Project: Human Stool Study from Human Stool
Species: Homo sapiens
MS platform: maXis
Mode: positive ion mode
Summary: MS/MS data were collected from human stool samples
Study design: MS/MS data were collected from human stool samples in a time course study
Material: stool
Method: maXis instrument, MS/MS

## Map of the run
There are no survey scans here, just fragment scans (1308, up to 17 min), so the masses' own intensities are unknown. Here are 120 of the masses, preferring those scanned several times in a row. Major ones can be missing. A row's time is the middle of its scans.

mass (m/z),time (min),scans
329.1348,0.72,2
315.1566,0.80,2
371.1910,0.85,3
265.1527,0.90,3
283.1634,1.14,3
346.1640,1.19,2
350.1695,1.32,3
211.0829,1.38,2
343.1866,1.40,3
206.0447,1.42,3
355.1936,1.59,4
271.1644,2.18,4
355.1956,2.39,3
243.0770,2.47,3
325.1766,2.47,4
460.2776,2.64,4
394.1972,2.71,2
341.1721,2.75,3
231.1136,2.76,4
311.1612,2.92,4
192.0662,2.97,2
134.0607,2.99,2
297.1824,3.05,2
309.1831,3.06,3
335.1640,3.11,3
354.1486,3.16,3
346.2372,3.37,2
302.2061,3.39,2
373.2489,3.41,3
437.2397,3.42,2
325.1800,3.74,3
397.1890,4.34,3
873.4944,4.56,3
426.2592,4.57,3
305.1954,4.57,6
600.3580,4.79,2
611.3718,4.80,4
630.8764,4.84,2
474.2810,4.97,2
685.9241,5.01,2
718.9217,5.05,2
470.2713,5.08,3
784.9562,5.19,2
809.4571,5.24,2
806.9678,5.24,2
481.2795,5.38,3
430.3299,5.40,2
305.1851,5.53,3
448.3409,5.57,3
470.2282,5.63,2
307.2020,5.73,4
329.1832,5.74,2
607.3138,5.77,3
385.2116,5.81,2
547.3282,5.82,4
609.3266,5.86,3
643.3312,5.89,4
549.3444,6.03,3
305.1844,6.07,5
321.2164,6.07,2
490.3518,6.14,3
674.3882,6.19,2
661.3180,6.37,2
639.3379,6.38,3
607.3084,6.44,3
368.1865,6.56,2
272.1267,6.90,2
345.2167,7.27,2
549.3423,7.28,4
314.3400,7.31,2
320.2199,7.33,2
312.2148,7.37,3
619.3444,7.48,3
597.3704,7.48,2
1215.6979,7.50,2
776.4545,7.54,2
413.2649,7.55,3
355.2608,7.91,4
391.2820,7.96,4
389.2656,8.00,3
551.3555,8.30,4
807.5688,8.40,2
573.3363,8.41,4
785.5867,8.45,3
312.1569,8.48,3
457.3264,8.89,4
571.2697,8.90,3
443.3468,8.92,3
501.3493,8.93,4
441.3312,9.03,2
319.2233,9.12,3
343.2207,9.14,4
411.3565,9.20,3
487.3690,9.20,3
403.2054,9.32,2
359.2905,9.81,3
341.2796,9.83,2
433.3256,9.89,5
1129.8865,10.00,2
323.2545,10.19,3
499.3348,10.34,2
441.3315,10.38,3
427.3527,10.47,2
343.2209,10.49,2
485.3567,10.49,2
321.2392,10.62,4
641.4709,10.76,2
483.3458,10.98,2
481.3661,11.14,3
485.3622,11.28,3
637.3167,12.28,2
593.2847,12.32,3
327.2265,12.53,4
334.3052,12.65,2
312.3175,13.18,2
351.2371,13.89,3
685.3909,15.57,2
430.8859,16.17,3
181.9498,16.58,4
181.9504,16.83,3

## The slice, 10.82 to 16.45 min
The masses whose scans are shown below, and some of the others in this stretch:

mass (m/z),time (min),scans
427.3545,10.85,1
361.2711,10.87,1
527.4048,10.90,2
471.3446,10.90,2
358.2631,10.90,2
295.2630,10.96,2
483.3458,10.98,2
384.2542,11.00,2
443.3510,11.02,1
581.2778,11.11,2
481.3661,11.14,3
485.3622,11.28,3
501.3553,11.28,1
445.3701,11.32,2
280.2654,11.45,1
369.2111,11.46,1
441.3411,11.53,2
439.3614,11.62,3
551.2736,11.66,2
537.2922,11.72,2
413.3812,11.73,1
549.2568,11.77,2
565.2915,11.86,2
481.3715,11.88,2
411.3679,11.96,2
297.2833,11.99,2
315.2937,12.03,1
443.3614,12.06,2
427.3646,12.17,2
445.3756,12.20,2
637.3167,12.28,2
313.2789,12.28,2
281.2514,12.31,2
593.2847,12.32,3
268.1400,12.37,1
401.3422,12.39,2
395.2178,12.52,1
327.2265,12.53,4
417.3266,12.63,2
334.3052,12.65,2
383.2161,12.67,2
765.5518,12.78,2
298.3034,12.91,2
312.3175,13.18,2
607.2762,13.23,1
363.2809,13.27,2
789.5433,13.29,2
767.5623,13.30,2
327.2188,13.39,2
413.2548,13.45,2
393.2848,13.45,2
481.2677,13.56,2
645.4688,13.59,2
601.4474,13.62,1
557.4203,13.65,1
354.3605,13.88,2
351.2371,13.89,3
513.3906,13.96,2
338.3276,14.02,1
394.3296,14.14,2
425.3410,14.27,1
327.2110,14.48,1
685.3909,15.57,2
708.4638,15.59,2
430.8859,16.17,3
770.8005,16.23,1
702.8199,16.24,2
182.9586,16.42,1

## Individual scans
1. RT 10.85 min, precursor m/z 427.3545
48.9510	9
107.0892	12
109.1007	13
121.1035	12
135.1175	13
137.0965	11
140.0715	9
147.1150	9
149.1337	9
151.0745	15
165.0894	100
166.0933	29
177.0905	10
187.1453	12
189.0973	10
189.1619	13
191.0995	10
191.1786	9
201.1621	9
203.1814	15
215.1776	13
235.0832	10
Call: Ion formula C29H47O2+; adduct and structure open.
Assigned peaks: 109.1007: C8H13+; 147.1150: C11H15+; 151.0745: C9H11O2+; 165.0894: C10H13O2+; 177.0905: C11H13O2+; 189.1619: C14H21+; 191.1786: C14H23+; 201.1621: C15H21+; 215.1776: C16H23+

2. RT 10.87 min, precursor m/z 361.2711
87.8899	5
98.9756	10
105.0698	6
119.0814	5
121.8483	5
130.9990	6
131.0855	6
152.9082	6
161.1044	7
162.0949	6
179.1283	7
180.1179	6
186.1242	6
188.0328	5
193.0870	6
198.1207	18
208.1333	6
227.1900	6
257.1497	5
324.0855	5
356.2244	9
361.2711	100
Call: Best ion formula, uncertain: C23H37O3+.

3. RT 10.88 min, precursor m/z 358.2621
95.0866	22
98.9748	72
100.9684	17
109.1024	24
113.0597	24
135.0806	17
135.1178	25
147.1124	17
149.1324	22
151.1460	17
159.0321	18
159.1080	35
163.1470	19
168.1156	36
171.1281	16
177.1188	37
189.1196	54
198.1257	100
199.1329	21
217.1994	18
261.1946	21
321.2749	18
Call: By mass alone: 163.1470 C12H19+, 149.1324 C11H17+, 135.0806 C9H11O+, 113.0597 C6H9O2+.

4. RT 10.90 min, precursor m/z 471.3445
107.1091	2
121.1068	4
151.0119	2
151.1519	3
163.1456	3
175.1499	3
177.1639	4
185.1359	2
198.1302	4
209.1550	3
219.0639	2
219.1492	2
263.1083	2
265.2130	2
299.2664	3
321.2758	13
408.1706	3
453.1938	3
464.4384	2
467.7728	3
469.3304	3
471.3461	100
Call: Ion formula C30H47O4+; adduct and structure open.

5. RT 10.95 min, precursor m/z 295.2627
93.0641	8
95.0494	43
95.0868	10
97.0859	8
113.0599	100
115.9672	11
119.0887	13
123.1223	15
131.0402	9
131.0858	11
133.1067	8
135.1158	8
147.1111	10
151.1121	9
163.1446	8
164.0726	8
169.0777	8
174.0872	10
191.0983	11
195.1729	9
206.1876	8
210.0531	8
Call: Best ion formula, uncertain: C19H35O2+.
Assigned peaks: 95.0494: C6H7O+; 113.0599: C6H9O2+ (loss of C13H26); 131.0858: C10H11+; 135.1158: C10H15+ (loss of C9H20O2); 195.1729: C13H23O+ (loss of C6H12O)

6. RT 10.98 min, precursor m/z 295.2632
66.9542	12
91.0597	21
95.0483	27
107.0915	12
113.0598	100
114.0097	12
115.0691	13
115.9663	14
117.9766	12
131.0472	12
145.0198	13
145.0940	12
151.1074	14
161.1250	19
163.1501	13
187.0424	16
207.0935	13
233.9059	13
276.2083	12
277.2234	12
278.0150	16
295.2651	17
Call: Best ion formula, uncertain: C19H35O2+. A better scan would help confirm this. Some main peaks are unassigned, so the spectrum may be mixed.

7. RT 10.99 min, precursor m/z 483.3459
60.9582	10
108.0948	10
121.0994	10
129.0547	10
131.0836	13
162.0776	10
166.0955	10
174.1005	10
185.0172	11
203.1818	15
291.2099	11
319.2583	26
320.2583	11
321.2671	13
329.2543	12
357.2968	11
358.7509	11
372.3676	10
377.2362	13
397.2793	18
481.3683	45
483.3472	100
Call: No confident match or formula.

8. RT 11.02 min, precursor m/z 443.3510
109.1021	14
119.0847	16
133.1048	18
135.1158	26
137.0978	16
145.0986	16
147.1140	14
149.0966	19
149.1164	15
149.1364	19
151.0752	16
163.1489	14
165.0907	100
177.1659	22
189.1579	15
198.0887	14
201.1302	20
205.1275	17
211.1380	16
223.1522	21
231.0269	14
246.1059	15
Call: Best ion formula, uncertain: C29H47O3+. Some main peaks are unassigned, so the spectrum may be mixed.

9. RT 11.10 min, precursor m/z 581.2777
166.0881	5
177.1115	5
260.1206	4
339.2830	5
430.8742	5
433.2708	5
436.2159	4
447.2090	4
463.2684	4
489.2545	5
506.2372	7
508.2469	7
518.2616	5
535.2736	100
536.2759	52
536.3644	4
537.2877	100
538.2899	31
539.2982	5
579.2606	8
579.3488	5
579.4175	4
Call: Neutral losses: CO2 to 537.2877, CH2O2 to 535.2736.

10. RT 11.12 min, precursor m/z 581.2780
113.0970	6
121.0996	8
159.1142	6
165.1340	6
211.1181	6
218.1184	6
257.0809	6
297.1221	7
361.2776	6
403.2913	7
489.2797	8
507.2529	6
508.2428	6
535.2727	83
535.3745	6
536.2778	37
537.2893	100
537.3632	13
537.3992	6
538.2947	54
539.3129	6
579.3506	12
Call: Neutral losses: CO2 to 537.2893, CH2O2 to 535.2727.

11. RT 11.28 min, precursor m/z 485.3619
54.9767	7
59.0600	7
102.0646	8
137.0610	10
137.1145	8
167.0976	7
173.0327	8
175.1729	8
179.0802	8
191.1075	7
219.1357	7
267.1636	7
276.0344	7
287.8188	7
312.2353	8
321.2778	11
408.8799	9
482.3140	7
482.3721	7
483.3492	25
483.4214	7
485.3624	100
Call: By mass alone: 102.0646 C3H8N3O+, 59.0600 C2H7N2+.

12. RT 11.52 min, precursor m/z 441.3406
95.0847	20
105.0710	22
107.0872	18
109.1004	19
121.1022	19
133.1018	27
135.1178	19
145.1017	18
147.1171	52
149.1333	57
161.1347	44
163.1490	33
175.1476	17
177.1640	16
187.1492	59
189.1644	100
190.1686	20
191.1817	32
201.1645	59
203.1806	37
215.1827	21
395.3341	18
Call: Neutral losses: CH2O2 to 395.3341. By mass alone: 109.1004 C8H13+, 95.0847 C7H11+.

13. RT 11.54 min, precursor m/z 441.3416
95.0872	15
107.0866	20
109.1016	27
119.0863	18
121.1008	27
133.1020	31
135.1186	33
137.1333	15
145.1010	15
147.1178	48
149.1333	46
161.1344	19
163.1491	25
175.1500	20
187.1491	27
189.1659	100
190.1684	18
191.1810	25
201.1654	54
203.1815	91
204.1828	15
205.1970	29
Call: By mass alone: 145.1010 C11H13+, 121.1008 C9H13+.

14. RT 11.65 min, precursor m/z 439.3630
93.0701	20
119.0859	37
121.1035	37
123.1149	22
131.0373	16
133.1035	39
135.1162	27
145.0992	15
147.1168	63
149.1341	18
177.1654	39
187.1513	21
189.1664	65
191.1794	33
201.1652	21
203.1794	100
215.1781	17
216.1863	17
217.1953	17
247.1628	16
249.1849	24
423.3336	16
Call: By mass alone: 147.1168 C11H15+, 135.1162 C10H15+, 93.0701 C7H9+.

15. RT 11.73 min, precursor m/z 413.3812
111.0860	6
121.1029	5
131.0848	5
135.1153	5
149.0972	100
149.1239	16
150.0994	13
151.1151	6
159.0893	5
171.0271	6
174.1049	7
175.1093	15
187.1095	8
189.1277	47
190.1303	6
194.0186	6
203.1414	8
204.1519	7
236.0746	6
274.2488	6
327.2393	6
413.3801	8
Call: By mass alone: 135.1153 C10H15+, 131.0848 C10H11+.

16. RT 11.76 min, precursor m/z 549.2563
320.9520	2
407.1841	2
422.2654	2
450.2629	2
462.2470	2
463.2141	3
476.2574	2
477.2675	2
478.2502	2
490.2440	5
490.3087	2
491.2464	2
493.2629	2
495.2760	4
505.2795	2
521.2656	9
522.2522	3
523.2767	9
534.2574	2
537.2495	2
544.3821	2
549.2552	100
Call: No confident match or formula.

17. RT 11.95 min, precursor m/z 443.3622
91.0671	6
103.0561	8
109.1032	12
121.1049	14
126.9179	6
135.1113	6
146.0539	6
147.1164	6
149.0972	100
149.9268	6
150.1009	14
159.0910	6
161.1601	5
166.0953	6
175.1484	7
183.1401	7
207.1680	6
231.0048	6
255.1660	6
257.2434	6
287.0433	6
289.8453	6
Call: By mass alone: 147.1164 C11H15+, 135.1113 C5H15N2O2+.

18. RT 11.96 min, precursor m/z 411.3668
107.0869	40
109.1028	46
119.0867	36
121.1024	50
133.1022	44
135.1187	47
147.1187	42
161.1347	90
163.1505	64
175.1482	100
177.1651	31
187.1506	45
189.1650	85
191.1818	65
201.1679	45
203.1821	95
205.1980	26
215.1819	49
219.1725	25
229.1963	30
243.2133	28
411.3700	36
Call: No confident match or formula.

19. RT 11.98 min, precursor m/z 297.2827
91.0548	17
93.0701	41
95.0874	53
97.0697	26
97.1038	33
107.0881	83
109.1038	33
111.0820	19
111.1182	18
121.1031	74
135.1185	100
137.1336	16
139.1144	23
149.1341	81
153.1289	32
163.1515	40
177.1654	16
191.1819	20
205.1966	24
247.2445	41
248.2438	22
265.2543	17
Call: By mass alone: 93.0701 C7H9+, 91.0548 C7H7+. Commonly read as 91.0548 (benzyl or tropylium), though other structures fit.

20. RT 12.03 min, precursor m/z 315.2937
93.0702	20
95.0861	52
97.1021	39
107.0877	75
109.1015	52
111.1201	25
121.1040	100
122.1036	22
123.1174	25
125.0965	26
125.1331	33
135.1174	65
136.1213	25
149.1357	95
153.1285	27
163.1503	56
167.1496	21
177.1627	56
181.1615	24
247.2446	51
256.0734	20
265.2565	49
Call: By mass alone: 109.1015 C8H13+, 93.0702 C7H9+.

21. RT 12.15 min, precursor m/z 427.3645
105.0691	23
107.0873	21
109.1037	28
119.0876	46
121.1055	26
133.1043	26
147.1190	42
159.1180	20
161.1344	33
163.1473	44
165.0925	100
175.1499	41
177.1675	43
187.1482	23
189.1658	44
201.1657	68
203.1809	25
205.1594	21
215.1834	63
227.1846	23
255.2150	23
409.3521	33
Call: Neutral losses: H2O to 409.3521. By mass alone: 163.1473 C12H19+, 105.0691 C8H9+.

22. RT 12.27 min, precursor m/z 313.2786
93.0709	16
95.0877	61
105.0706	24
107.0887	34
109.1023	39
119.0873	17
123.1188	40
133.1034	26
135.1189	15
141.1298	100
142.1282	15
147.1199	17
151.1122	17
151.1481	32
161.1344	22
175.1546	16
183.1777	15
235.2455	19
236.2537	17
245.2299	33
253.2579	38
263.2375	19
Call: Neutral losses: C2H4O2 to 253.2579.

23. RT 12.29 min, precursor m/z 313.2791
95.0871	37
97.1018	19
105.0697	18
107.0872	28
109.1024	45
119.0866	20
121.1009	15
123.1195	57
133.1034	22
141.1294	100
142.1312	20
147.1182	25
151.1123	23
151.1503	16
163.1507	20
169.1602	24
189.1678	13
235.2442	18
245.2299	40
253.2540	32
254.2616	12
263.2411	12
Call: By mass alone: 105.0697 C8H9+.

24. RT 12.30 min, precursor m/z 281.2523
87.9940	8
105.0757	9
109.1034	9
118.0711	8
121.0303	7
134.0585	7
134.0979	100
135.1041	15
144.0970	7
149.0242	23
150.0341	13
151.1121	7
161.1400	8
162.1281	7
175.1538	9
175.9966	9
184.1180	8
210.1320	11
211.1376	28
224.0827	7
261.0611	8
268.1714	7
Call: No annotation.

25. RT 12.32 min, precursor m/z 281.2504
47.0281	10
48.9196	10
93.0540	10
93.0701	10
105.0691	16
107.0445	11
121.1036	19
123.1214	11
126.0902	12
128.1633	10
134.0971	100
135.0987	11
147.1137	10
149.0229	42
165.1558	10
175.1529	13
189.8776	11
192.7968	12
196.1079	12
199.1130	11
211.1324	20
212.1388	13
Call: Unassigned.

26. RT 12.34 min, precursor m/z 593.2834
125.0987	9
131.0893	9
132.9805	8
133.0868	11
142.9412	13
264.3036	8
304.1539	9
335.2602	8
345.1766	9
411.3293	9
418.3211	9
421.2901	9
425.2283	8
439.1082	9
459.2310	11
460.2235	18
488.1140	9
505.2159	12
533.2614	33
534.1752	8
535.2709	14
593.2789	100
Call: Neutral losses: C2H4O2 to 533.2614.

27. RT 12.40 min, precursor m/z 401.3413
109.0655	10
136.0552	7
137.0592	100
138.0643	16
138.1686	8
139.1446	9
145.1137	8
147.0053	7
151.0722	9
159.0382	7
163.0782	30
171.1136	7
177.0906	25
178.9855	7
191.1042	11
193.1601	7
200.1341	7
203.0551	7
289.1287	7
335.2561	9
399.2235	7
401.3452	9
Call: Best ion formula, uncertain: C27H45O2+. A better scan would help confirm this.
Chance of each structure for C27H44O2 [M+H]+: CC(=CCCC1(C)CCc2cc(O)cc(C)c2O1)CCCC(C)CCCC(C)C (0.22); not listed (0.78)
Assigned peaks: 137.0592: C8H9O2+; 177.0906: C11H13O2+; 191.1042: C12H15O2+

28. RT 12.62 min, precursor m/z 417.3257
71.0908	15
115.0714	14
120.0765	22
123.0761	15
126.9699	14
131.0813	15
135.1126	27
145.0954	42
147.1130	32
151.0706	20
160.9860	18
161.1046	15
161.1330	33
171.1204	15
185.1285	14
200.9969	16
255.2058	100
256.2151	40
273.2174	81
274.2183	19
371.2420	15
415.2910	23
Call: By mass alone: 145.0954 C6H13N2O2+.

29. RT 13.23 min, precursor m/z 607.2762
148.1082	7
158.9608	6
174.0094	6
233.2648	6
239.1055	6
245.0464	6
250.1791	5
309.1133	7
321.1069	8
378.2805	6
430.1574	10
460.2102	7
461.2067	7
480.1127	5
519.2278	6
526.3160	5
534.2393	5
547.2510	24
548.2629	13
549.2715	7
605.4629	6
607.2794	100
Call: Best ion formula, uncertain: C37H39N2O6+.
Assigned peaks: 239.1055: C16H15O2+; 250.1791: C15H24NO2+; 309.1133: C22H15NO+•; 321.1069: C15H17N2O6+; 460.2102: C28H30NO5+ (loss of C9H9NO); 519.2278: C33H31N2O4+ (loss of C4H8O2); 534.2393: C35H34O5+•; 548.2629: C35H36N2O4+•; 549.2715: C35H37N2O4+ (loss of C2H2O2); 607.2794: C37H39N2O6+ precursor

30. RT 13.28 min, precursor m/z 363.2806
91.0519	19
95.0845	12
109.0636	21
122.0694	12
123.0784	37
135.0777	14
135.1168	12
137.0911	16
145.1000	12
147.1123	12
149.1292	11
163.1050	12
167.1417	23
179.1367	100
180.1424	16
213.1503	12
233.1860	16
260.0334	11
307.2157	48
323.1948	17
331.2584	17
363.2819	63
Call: By mass alone: 145.1000 C11H13+, 135.1168 C10H15+, 95.0845 C7H11+.

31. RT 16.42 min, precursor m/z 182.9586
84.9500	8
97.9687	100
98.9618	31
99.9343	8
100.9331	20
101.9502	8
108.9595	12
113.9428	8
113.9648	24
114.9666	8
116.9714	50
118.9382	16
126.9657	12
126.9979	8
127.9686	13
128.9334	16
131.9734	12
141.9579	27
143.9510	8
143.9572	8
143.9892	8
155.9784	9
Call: Likely inorganic or metal-containing ion. A better scan would help confirm this.

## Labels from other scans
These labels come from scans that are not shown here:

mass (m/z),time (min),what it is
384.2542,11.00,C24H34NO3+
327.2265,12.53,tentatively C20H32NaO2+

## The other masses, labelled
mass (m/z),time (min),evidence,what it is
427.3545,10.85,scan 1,C29H47O2+
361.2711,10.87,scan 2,tentatively C23H37O3+
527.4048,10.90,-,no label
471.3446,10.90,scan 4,probably C30H47O4+
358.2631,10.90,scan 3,no label
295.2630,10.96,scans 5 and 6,tentatively C19H35O2+
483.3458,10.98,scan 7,no label
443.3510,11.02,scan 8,tentatively C29H47O3+ (the spectrum may be mixed)
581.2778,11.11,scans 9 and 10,no label
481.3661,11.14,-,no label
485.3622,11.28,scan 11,no label
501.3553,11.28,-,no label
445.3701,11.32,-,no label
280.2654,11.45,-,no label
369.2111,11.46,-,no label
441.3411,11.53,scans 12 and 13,no label
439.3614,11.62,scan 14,no label
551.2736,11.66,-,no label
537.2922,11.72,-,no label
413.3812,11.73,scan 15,no label
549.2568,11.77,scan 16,no label
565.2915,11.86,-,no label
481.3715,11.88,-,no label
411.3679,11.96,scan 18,no label
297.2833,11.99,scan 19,no label
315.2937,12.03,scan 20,no label
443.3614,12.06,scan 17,no label
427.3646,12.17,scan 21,no label
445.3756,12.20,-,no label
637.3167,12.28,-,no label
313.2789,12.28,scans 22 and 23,no label
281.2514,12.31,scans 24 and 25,no label
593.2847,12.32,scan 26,no label
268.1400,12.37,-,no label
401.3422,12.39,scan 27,tentatively C27H45O2+
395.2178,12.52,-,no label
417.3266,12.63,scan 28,no label
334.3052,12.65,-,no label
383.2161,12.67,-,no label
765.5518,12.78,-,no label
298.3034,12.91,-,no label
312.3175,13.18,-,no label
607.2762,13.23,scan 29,tentatively C37H39N2O6+
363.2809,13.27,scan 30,no label
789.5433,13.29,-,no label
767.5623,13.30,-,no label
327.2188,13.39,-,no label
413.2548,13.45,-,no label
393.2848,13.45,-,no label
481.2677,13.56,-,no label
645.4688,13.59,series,"probably a PEG-type polymer or detergent, in a series with steps of C2H4O"
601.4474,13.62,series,"probably a PEG-type polymer or detergent, in a series with steps of C2H4O"
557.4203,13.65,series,"probably a PEG-type polymer or detergent, in a series with steps of C2H4O"
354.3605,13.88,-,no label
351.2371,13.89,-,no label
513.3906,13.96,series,"probably a PEG-type polymer or detergent, in a series with steps of C2H4O"
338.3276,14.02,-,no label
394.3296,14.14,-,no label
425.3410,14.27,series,"probably a PEG-type polymer or detergent, in a series with steps of C2H4O"
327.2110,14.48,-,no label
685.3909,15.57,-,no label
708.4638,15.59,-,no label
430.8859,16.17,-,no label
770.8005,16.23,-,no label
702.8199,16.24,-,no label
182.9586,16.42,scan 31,probably an inorganic or metal-containing ion